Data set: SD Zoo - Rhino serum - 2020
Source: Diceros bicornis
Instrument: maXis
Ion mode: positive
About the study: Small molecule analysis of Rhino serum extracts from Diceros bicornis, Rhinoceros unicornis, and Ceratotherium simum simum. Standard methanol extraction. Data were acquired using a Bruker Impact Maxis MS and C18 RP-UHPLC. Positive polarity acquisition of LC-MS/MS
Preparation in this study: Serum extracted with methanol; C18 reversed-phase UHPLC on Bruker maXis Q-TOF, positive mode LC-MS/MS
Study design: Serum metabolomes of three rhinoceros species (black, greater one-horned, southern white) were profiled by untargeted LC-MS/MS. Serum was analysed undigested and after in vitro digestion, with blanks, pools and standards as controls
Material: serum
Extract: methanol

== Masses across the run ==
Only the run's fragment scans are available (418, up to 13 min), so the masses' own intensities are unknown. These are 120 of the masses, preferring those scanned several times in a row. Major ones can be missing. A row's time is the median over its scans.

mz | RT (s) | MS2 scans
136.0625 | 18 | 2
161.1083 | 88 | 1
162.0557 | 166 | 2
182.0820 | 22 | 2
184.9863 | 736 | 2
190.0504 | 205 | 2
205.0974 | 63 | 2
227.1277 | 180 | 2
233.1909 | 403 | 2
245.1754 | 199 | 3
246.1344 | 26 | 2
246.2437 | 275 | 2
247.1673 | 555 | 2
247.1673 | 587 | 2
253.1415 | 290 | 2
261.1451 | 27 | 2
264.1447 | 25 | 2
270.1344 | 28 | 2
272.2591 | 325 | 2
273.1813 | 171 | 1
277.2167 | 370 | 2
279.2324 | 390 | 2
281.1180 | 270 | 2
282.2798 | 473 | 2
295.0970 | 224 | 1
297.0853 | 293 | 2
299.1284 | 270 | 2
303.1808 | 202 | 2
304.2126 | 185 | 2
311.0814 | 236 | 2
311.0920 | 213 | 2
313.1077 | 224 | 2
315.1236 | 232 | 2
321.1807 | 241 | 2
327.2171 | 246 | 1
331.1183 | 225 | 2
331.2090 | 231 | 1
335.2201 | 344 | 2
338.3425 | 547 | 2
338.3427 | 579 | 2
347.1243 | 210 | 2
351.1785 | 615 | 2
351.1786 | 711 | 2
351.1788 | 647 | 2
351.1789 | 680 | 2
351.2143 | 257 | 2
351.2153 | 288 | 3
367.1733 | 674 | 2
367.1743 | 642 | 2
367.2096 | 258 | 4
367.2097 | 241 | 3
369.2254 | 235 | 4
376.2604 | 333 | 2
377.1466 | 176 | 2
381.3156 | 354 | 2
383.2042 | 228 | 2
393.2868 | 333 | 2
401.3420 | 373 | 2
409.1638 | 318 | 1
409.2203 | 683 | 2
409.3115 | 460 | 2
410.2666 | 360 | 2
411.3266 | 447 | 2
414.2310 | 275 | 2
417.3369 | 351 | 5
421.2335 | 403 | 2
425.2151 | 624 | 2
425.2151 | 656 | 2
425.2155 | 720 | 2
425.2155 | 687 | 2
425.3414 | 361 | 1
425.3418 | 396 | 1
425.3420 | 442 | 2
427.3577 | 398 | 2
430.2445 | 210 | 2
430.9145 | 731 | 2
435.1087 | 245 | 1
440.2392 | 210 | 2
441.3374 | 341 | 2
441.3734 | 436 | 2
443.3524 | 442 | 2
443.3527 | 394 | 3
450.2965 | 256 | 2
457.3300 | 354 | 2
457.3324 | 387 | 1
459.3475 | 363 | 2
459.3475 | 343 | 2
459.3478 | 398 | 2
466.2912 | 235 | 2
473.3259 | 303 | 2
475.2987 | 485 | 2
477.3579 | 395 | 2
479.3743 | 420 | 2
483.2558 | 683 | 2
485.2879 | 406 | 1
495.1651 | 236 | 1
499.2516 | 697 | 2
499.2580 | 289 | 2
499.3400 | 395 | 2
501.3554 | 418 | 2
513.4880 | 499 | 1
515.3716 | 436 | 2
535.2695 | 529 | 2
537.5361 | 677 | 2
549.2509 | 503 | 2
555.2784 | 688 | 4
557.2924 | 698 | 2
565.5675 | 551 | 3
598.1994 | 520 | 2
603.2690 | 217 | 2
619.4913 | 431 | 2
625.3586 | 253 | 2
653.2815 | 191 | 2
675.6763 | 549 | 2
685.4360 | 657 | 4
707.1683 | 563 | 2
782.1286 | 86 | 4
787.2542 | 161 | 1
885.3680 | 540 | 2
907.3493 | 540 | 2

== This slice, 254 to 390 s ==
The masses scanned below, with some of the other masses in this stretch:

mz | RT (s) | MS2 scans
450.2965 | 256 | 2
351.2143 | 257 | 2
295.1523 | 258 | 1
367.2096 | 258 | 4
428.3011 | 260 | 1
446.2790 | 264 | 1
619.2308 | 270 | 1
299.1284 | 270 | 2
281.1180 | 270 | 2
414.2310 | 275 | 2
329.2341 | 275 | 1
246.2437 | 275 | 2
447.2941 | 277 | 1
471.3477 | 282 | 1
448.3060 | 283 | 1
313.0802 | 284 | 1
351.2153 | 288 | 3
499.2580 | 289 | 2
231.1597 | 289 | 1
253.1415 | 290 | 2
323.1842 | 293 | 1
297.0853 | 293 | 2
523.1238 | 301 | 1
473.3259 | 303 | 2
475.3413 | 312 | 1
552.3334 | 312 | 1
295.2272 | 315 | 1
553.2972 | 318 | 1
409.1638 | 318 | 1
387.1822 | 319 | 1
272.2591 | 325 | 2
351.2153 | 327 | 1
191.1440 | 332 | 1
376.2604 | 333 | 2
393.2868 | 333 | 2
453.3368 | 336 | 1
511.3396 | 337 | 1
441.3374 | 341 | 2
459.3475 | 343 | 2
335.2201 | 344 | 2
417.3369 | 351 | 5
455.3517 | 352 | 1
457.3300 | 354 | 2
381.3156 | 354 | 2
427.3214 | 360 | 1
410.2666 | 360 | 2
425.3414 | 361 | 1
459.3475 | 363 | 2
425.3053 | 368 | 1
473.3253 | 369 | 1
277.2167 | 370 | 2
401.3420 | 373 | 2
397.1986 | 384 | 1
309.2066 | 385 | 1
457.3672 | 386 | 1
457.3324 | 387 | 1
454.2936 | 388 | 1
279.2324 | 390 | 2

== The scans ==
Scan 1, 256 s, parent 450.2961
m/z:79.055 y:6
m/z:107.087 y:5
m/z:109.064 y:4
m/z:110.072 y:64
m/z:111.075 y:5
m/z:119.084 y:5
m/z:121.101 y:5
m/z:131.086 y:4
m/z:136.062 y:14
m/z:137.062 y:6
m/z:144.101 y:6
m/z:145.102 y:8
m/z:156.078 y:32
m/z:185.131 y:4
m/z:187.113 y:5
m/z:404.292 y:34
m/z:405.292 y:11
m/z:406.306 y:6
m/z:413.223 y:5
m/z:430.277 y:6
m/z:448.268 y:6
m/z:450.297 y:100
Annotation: Tentative composition C24H40N3O5+. Class: Carboxylic acids and derivatives.
Assigned peaks: 79.055 C6H7+; 107.087 C8H11+; 110.072 C5H8N3+; 121.101 C9H13+; 131.086 C10H11+; 136.062 C4H10NO4+; 145.102 C11H13+; 156.078 C6H10N3O2+; 187.113 C13H15O+; 404.292 C23H38N3O3+; 450.297 precursor

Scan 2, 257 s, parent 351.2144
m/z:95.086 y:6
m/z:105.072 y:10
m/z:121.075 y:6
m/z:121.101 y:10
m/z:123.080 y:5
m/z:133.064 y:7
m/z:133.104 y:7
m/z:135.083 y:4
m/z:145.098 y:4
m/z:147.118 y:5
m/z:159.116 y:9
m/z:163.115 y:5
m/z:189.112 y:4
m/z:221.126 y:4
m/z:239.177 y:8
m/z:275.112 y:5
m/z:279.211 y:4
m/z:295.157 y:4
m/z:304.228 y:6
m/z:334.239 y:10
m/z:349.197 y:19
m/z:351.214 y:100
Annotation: Tentative composition C18H32NaO5+. This ion alone may not settle the call.

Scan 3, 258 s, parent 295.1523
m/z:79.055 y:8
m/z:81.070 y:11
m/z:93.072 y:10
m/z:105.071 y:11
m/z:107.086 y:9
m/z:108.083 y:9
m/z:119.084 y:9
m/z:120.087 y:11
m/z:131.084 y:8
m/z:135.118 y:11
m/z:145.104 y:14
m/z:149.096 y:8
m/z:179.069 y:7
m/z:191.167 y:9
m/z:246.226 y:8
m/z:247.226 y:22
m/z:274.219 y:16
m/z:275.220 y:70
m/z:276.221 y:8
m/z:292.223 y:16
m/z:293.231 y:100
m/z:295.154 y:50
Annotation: Tentative composition C16H23O5+. This spectrum alone may not be enough to confirm it. Much of the strong signal is not assigned to this ion.

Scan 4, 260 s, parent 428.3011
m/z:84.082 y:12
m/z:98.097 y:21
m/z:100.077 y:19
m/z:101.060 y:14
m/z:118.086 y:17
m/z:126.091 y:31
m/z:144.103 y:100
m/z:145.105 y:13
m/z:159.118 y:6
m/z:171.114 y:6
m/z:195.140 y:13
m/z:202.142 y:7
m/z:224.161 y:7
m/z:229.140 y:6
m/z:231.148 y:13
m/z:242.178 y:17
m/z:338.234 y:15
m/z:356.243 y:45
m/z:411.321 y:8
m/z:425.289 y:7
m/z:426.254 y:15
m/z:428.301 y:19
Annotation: Tentative composition C23H42NO6+.
Assigned peaks: 84.082 C5H10N+; 98.097 C6H12N+; 100.077 C5H10NO+; 101.060 C5H9O2+; 144.103 C7H14NO2+; 159.118 C12H15+; 195.140 C12H19O2+; 242.178 C13H24NO3+; 338.234 C19H32NO4+; 356.243 C19H34NO5+; 428.301 precursor

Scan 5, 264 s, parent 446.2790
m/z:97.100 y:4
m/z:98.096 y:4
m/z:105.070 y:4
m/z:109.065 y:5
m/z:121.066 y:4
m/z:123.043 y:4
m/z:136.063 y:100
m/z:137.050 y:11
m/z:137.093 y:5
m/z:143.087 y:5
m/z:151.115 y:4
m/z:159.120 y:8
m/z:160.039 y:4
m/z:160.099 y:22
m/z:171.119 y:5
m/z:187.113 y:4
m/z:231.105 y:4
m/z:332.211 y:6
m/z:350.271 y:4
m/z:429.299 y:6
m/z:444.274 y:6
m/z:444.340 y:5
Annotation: Small ions: 160.099 C7H14NO3+, 143.087 C11H11+. Formula: undetermined. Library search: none.

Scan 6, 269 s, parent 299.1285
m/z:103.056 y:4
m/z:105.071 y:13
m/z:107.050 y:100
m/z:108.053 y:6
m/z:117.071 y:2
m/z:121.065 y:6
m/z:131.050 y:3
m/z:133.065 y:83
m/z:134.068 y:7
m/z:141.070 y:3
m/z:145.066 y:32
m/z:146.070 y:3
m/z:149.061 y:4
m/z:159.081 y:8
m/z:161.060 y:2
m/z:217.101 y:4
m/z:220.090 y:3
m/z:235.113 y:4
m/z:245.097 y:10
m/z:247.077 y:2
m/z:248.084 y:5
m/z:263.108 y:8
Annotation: [M+H]+ of Enterolactone (C18H18O4); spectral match. O=C1OCC(Cc2cccc(O)c2)C1Cc1cccc(O)c1. Class: Lignans, neolignans and related compounds / Furanoid lignans.
Assigned peaks: 105.071 C8H9+; 107.050 C7H7O+ (piece *Cc1cccc(O)c1); 121.065 C8H9O+; 131.050 C9H7O+; 133.065 C9H9O+; 145.066 C10H9O+; 149.061 C9H9O2+; 159.081 C11H11O+; 161.060 C10H9O2+; 217.101 C17H13+; 235.113 C17H15O+; 245.097 C18H13O+; 263.108 C18H15O2+

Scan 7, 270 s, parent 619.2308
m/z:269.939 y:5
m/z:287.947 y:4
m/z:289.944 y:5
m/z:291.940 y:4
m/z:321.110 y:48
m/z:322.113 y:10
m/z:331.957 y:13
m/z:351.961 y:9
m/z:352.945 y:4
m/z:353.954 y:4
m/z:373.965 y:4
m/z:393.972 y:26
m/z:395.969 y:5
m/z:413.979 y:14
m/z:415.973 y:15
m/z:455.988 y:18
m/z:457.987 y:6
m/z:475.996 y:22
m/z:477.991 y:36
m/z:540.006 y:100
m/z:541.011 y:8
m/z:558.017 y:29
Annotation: Appears at about the same time as scan 6, and together they fit one molecule, C18H18O4, as [M+H]+ there and [2M+Na]+ here. So this ion is probably C36H36NaO8+.

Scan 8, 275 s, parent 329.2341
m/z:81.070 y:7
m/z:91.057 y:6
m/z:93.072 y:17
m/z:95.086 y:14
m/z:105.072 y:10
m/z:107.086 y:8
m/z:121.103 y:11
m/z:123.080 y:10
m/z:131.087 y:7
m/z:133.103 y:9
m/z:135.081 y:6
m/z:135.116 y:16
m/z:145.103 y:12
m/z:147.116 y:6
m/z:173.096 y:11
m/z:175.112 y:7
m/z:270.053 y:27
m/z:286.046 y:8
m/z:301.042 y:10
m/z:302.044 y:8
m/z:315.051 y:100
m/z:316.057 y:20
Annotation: Small ions: 121.103 C9H13+, 107.086 C8H11+, 95.086 C7H11+. Formula: undetermined. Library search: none.

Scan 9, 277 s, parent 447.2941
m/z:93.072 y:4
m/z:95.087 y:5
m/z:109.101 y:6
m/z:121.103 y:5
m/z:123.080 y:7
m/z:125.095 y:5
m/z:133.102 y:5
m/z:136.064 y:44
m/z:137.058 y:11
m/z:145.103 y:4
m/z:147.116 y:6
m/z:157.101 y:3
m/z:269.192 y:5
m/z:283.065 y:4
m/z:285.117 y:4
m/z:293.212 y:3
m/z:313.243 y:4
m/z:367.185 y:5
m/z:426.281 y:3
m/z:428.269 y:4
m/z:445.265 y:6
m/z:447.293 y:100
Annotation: Small ions: 133.102 C10H13+, 95.087 C7H11+, 93.072 C7H9+. Formula: undetermined. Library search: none.

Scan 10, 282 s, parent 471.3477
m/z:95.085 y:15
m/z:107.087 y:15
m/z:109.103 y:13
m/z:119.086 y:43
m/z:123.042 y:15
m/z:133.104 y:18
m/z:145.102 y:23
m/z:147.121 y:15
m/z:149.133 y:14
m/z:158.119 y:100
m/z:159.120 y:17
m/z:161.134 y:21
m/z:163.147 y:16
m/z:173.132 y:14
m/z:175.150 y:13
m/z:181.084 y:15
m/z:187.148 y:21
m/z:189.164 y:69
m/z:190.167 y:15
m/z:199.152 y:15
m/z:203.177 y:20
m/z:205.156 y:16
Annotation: Small ions: 161.134 C12H17+, 149.133 C11H17+, 145.102 C11H13+, 119.086 C9H11+, 109.103 C8H13+, 107.087 C8H11+. Formula: undetermined. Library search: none.

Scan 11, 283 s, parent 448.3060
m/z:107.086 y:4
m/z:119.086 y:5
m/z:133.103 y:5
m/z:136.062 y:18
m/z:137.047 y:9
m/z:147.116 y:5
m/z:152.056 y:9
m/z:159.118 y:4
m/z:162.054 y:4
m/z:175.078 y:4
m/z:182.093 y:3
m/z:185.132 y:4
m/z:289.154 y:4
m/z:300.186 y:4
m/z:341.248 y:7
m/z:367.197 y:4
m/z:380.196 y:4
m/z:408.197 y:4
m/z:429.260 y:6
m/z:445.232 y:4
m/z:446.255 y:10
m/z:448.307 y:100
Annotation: Tentative composition C26H42NO5+.

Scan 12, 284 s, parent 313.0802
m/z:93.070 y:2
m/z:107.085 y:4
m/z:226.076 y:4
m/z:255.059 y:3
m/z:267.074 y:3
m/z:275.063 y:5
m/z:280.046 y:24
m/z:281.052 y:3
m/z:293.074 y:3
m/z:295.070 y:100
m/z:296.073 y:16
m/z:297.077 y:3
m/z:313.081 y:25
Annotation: Likely 5-Hydroxyflunixin, Cc1c(Nc2ncc(O)cc2C(=O)O)cccc1C(F)(F)F (C14H11F3N2O3, [M+H]+). Class: Benzene and substituted derivatives.
Chance of each structure for C14H11F3N2O3 [M+H]+: 5-Hydroxyflunixin, Cc1c(Nc2ncc(O)cc2C(=O)O)cccc1C(F)(F)F, p=0.89; not listed, p=0.11
Assigned peaks: 275.063 C14H9F2N2O2+; 280.046 C13H7F3N2O2+•; 295.070 C14H10F3N2O2+; 313.081 precursor

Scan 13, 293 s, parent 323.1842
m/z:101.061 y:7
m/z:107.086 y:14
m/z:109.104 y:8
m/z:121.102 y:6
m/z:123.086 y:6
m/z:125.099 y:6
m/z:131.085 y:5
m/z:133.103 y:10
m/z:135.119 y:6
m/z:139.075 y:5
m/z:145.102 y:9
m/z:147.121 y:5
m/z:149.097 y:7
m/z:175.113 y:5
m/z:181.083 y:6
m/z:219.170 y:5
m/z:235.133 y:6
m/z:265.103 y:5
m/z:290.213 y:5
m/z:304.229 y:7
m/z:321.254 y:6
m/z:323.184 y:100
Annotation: Ion formula C16H28NaO5+; adduct and structure open. This ion alone may not settle the call.

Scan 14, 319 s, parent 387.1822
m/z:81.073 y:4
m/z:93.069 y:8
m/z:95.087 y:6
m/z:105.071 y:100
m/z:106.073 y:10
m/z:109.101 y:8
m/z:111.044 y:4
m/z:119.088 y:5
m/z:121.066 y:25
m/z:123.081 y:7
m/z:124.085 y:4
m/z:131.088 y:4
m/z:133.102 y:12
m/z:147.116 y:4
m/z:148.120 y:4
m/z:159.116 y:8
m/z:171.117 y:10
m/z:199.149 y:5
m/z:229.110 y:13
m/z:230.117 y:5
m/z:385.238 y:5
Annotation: C22H27O6+; most likely C22H26O6 as [M+H]+. No structure assigned.
Chance of each structure for C22H26O6 [M+H]+: Cc1ccc(C2OC3COC(c4ccc(C)cc4)OC3C(C(O)CO)O2)cc1, p=0.51; Cc1ccc(C2OCC(C3OC(c4ccc(C)cc4)OC3C(O)CO)O2)cc1, p=0.05; Cc1ccc(C2OCC(C(O)C(O)C3COC(c4ccc(C)cc4)O3)O2)cc1, p=0.04; not listed, p=0.40
Assigned peaks: 95.087 C7H11+; 105.071 C8H9+; 109.101 C8H13+; 111.044 C6H7O2+; 121.066 C8H9O+; 123.081 C8H11O+; 133.102 C10H13+; 171.117 C13H15+; 199.149 C15H19+

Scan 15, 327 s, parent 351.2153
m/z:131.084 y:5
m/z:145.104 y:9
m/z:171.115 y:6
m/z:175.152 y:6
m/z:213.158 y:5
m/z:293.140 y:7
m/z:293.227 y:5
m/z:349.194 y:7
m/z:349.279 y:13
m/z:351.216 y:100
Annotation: Tentative composition C18H32NaO5+. A better scan would help confirm this.

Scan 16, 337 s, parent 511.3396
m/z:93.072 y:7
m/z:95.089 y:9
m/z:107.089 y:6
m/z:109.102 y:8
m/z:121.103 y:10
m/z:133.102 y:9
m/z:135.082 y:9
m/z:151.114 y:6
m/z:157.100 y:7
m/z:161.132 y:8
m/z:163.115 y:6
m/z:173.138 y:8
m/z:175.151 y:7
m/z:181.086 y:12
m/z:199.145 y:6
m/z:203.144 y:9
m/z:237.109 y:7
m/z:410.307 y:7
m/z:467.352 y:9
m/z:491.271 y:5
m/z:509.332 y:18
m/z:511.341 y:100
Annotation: Mass differences fit CO2 to 467.352. Small ions: 135.082 C9H11O+, 133.102 C10H13+, 121.103 C9H13+, 109.102 C8H13+. Formula: undetermined. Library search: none.

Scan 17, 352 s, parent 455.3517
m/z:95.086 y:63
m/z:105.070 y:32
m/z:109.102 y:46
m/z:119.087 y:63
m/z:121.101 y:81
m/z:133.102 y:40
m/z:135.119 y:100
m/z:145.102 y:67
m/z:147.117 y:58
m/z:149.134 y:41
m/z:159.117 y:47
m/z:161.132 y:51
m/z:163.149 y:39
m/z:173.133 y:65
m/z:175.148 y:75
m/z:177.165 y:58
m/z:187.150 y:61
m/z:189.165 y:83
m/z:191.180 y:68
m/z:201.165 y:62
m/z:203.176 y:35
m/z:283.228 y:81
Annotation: Ion formula C30H47O3+; adduct and structure open.
Chance of each structure for C30H46O3 [M+H]+: Betulonic acid, C=C(C)C1CCC2(C(=O)O)CCC3(C)C(CCC4C5(C)CCC(=O)C(C)(C)C5CCC43C)C12, p=0.06; Abruslactone A, CC12CC(OC1=O)C1(C)CCC3(C)C(=CCC4C5(C)CCC(O)C(C)(C)C5CCC43C)C1C2, p=0.05; 3-Hydroxy-11-ursen-28,13-olide, CC1CCC23CCC4(C)C5(C)CCC6C(C)(C)C(O)CCC6(C)C5C=CC4(OC2=O)C3C1C, p=0.05; not listed, p=0.84
Assigned peaks: 95.086 C7H11+; 105.070 C8H9+; 109.102 C8H13+; 121.101 C9H13+; 133.102 C10H13+; 145.102 C11H13+; 147.117 C11H15+; 149.134 C11H17+; 159.117 C12H15+; 163.149 C12H19+; 173.133 C13H17+; 177.165 C13H21+; 187.150 C14H19+; 189.165 C14H21+; 191.180 C14H23+; 201.165 C15H21+; 283.228 C17H31O3+

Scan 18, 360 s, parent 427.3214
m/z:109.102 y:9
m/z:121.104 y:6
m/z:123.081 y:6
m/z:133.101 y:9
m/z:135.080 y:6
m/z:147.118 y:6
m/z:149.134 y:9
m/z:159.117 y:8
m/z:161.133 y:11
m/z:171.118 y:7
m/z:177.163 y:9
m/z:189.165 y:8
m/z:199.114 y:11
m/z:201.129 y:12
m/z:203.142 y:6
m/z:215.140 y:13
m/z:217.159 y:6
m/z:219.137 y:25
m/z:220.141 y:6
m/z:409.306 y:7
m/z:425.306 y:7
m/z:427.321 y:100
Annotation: Tentative composition C28H43O3+.

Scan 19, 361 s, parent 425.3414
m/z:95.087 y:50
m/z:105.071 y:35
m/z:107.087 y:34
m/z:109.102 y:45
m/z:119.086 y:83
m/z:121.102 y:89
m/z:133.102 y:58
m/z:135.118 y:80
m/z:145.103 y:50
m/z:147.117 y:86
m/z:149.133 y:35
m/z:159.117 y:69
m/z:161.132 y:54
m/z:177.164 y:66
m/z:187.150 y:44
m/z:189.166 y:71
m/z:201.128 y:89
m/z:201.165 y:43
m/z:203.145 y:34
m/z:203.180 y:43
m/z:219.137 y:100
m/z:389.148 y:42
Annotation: Tentative composition C29H45O2+.
Assigned peaks: 95.087 C7H11+; 105.071 C8H9+; 107.087 C8H11+; 109.102 C8H13+; 119.086 C9H11+; 121.102 C9H13+; 133.102 C10H13+; 135.118 C10H15+; 145.103 C11H13+; 147.117 C11H15+; 149.133 C11H17+; 159.117 C12H15+; 177.164 C13H21+; 187.150 C14H19+; 189.166 C14H21+; 201.128 C14H17O+; 201.165 C15H21+; 203.145 C14H19O+; 203.180 C15H23+

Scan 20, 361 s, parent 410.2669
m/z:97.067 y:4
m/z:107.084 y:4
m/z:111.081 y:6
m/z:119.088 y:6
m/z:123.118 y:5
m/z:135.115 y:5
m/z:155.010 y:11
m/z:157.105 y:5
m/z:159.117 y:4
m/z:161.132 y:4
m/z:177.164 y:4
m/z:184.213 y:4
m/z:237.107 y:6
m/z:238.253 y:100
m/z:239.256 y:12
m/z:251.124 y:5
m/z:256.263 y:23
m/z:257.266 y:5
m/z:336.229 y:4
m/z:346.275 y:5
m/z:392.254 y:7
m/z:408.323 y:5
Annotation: A weak lead: LPE O-14:1, C19H40NO6P, [M+H]+. A better scan would help confirm this.
Assigned peaks: 111.081 C7H11O+; 123.118 C9H15+; 238.253 C16H32N+; 256.263 C16H34NO+

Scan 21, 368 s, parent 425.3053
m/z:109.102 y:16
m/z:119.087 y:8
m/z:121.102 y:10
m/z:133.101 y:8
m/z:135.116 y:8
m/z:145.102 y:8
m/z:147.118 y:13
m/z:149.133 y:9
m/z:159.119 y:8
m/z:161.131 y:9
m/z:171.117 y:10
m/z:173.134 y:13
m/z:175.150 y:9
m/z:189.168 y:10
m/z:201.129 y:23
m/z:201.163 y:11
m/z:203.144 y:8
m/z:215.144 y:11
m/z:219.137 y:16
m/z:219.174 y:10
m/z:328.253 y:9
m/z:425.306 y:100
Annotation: Tentative composition C28H41O3+.

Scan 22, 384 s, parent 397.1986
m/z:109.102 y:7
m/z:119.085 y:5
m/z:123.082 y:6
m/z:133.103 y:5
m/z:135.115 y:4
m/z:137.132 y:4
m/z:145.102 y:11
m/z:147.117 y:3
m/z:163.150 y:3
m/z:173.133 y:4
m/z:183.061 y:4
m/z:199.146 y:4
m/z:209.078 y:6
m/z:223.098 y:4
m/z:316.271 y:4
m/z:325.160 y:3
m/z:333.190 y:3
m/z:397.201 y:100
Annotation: Tentative composition C22H30NaO5+.
Assigned peaks: 109.102 C8H13+; 123.082 C8H11O+; 133.103 C10H13+; 145.102 C11H13+; 147.117 C11H15+; 173.133 C13H17+; 223.098 C12H15O4+; 397.201 precursor

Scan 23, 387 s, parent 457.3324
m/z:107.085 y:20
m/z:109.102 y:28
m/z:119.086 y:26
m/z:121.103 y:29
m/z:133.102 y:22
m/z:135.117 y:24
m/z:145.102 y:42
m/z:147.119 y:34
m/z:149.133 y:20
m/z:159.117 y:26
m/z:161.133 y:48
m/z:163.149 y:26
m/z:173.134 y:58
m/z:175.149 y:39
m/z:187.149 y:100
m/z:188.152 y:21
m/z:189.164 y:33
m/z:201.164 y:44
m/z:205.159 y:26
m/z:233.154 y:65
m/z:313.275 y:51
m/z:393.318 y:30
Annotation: C29H45O4+; most likely C29H44O4 as [M+H]+. No structure assigned.
Assigned peaks: 109.102 C8H13+; 119.086 C9H11+; 121.103 C9H13+; 133.102 C10H13+; 135.117 C10H15+; 145.102 C11H13+; 147.119 C11H15+; 149.133 C11H17+; 161.133 C12H17+; 163.149 C12H19+; 173.134 C13H17+; 175.149 C13H19+; 187.149 C14H19+; 189.164 C14H21+; 201.164 C15H21+; 205.159 C14H21O+; 233.154 C15H21O2+; 313.275 C19H37O3+; 393.318 C28H41O+

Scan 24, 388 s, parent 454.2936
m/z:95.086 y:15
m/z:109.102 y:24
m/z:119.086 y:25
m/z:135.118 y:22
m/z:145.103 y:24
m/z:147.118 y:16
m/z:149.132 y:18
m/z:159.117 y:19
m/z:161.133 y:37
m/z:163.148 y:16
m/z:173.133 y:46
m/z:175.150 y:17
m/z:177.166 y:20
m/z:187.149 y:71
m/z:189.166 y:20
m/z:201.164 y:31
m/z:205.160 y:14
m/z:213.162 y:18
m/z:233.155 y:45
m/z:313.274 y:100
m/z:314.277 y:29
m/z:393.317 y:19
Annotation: [M+H]+ of LPE 16:0, C21H44NO7P (rule-based lipid annotation).
Assigned peaks: 95.086 C7H11+; 109.102 C8H13+; 119.086 C9H11+; 135.118 C10H15+; 147.118 C11H15+; 159.117 C12H15+; 161.133 C12H17+; 173.133 C13H17+; 175.150 C13H19+; 177.166 C13H21+; 187.149 C14H19+; 189.166 C14H21+; 201.164 C15H21+; 205.160 C14H21O+; 233.155 C15H21O2+; 313.274 C19H37O3+

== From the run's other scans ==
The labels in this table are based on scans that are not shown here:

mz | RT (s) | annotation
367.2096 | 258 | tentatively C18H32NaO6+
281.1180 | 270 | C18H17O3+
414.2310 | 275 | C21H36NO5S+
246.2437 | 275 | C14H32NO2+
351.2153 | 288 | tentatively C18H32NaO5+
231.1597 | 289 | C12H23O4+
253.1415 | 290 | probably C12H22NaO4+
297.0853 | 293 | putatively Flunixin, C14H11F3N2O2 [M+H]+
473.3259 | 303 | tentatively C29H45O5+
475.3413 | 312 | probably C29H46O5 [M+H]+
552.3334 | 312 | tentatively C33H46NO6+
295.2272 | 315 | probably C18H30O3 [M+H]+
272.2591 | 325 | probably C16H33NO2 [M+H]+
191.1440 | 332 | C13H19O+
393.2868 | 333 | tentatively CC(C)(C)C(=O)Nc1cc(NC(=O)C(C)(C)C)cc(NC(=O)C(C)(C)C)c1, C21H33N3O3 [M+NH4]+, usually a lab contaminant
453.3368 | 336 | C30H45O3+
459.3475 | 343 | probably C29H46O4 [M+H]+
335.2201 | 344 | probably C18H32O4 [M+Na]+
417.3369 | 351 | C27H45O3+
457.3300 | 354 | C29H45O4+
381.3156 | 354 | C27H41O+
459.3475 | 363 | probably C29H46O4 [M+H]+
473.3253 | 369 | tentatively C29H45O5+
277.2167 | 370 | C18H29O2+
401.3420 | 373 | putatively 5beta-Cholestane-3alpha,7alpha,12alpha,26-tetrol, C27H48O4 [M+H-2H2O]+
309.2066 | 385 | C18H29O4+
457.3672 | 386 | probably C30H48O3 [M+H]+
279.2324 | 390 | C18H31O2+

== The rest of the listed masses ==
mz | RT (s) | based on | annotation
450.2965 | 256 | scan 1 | tentatively C24H40N3O5+
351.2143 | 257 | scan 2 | tentatively C18H32NaO5+
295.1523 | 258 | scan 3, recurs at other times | tentatively C16H23O5+ (the spectrum may be mixed) (perhaps background, or a peak's tail)
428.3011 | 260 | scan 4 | tentatively C23H42NO6+
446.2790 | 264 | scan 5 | not assigned
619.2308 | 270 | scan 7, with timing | probably [2M+Na]+ of the molecule that gives 299.1284 (putatively Enterolactone)
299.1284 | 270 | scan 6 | putatively Enterolactone, C18H18O4 [M+H]+
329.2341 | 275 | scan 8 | not assigned
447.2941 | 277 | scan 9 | not assigned
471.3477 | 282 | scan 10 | not assigned
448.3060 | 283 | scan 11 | tentatively C26H42NO5+
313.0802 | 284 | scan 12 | likely 5-Hydroxyflunixin, C14H11F3N2O3 [M+H]+
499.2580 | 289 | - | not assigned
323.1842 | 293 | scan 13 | probably C16H28NaO5+
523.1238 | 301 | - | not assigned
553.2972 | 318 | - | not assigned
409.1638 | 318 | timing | probably [M+Na]+ of the molecule that gives 387.1822 (C22H26O6)
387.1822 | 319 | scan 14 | probably C22H26O6 [M+H]+
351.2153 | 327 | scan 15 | tentatively C18H32NaO5+
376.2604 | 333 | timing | probably [M+H]+ of the molecule that gives 393.2868 (C21H33N3O3), usually a lab contaminant
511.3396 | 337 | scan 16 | not assigned
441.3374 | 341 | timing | probably [M+H-H2O]+ of the molecule that gives 459.3475 (C29H46O4)
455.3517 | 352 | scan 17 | C30H47O3+
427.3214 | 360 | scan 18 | tentatively C28H43O3+
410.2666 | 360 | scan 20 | tentatively LPE O-14:1, C19H40NO6P [M+H]+
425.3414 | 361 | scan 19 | tentatively C29H45O2+
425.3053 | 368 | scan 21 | tentatively C28H41O3+
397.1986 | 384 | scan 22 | tentatively C22H30NaO5+
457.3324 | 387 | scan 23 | probably C29H44O4 [M+H]+
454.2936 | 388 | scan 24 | LPE 16:0, C21H44NO7P [M+H]+

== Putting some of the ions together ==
- At 270 s, 2 masses probably come from one molecule, putatively Enterolactone (C18H18O4): 299.1284 [M+H]+ and 619.2308 [2M+Na]+.
- At 319 s, 2 masses probably come from one molecule, C22H26O6: 387.1822 [M+H]+ and 409.1638 [M+Na]+.
- At 333 s, 2 masses probably come from one molecule, tentatively CC(C)(C)C(=O)Nc1cc(NC(=O)C(C)(C)C)cc(NC(=O)C(C)(C)C)c1 (C21H33N3O3), usually a lab contaminant: 393.2868 [M+NH4]+ and 376.2604 [M+H]+.
- At 343 s, 2 masses probably come from one molecule, C29H46O4: 459.3475 [M+H]+ and 441.3374 [M+H-H2O]+.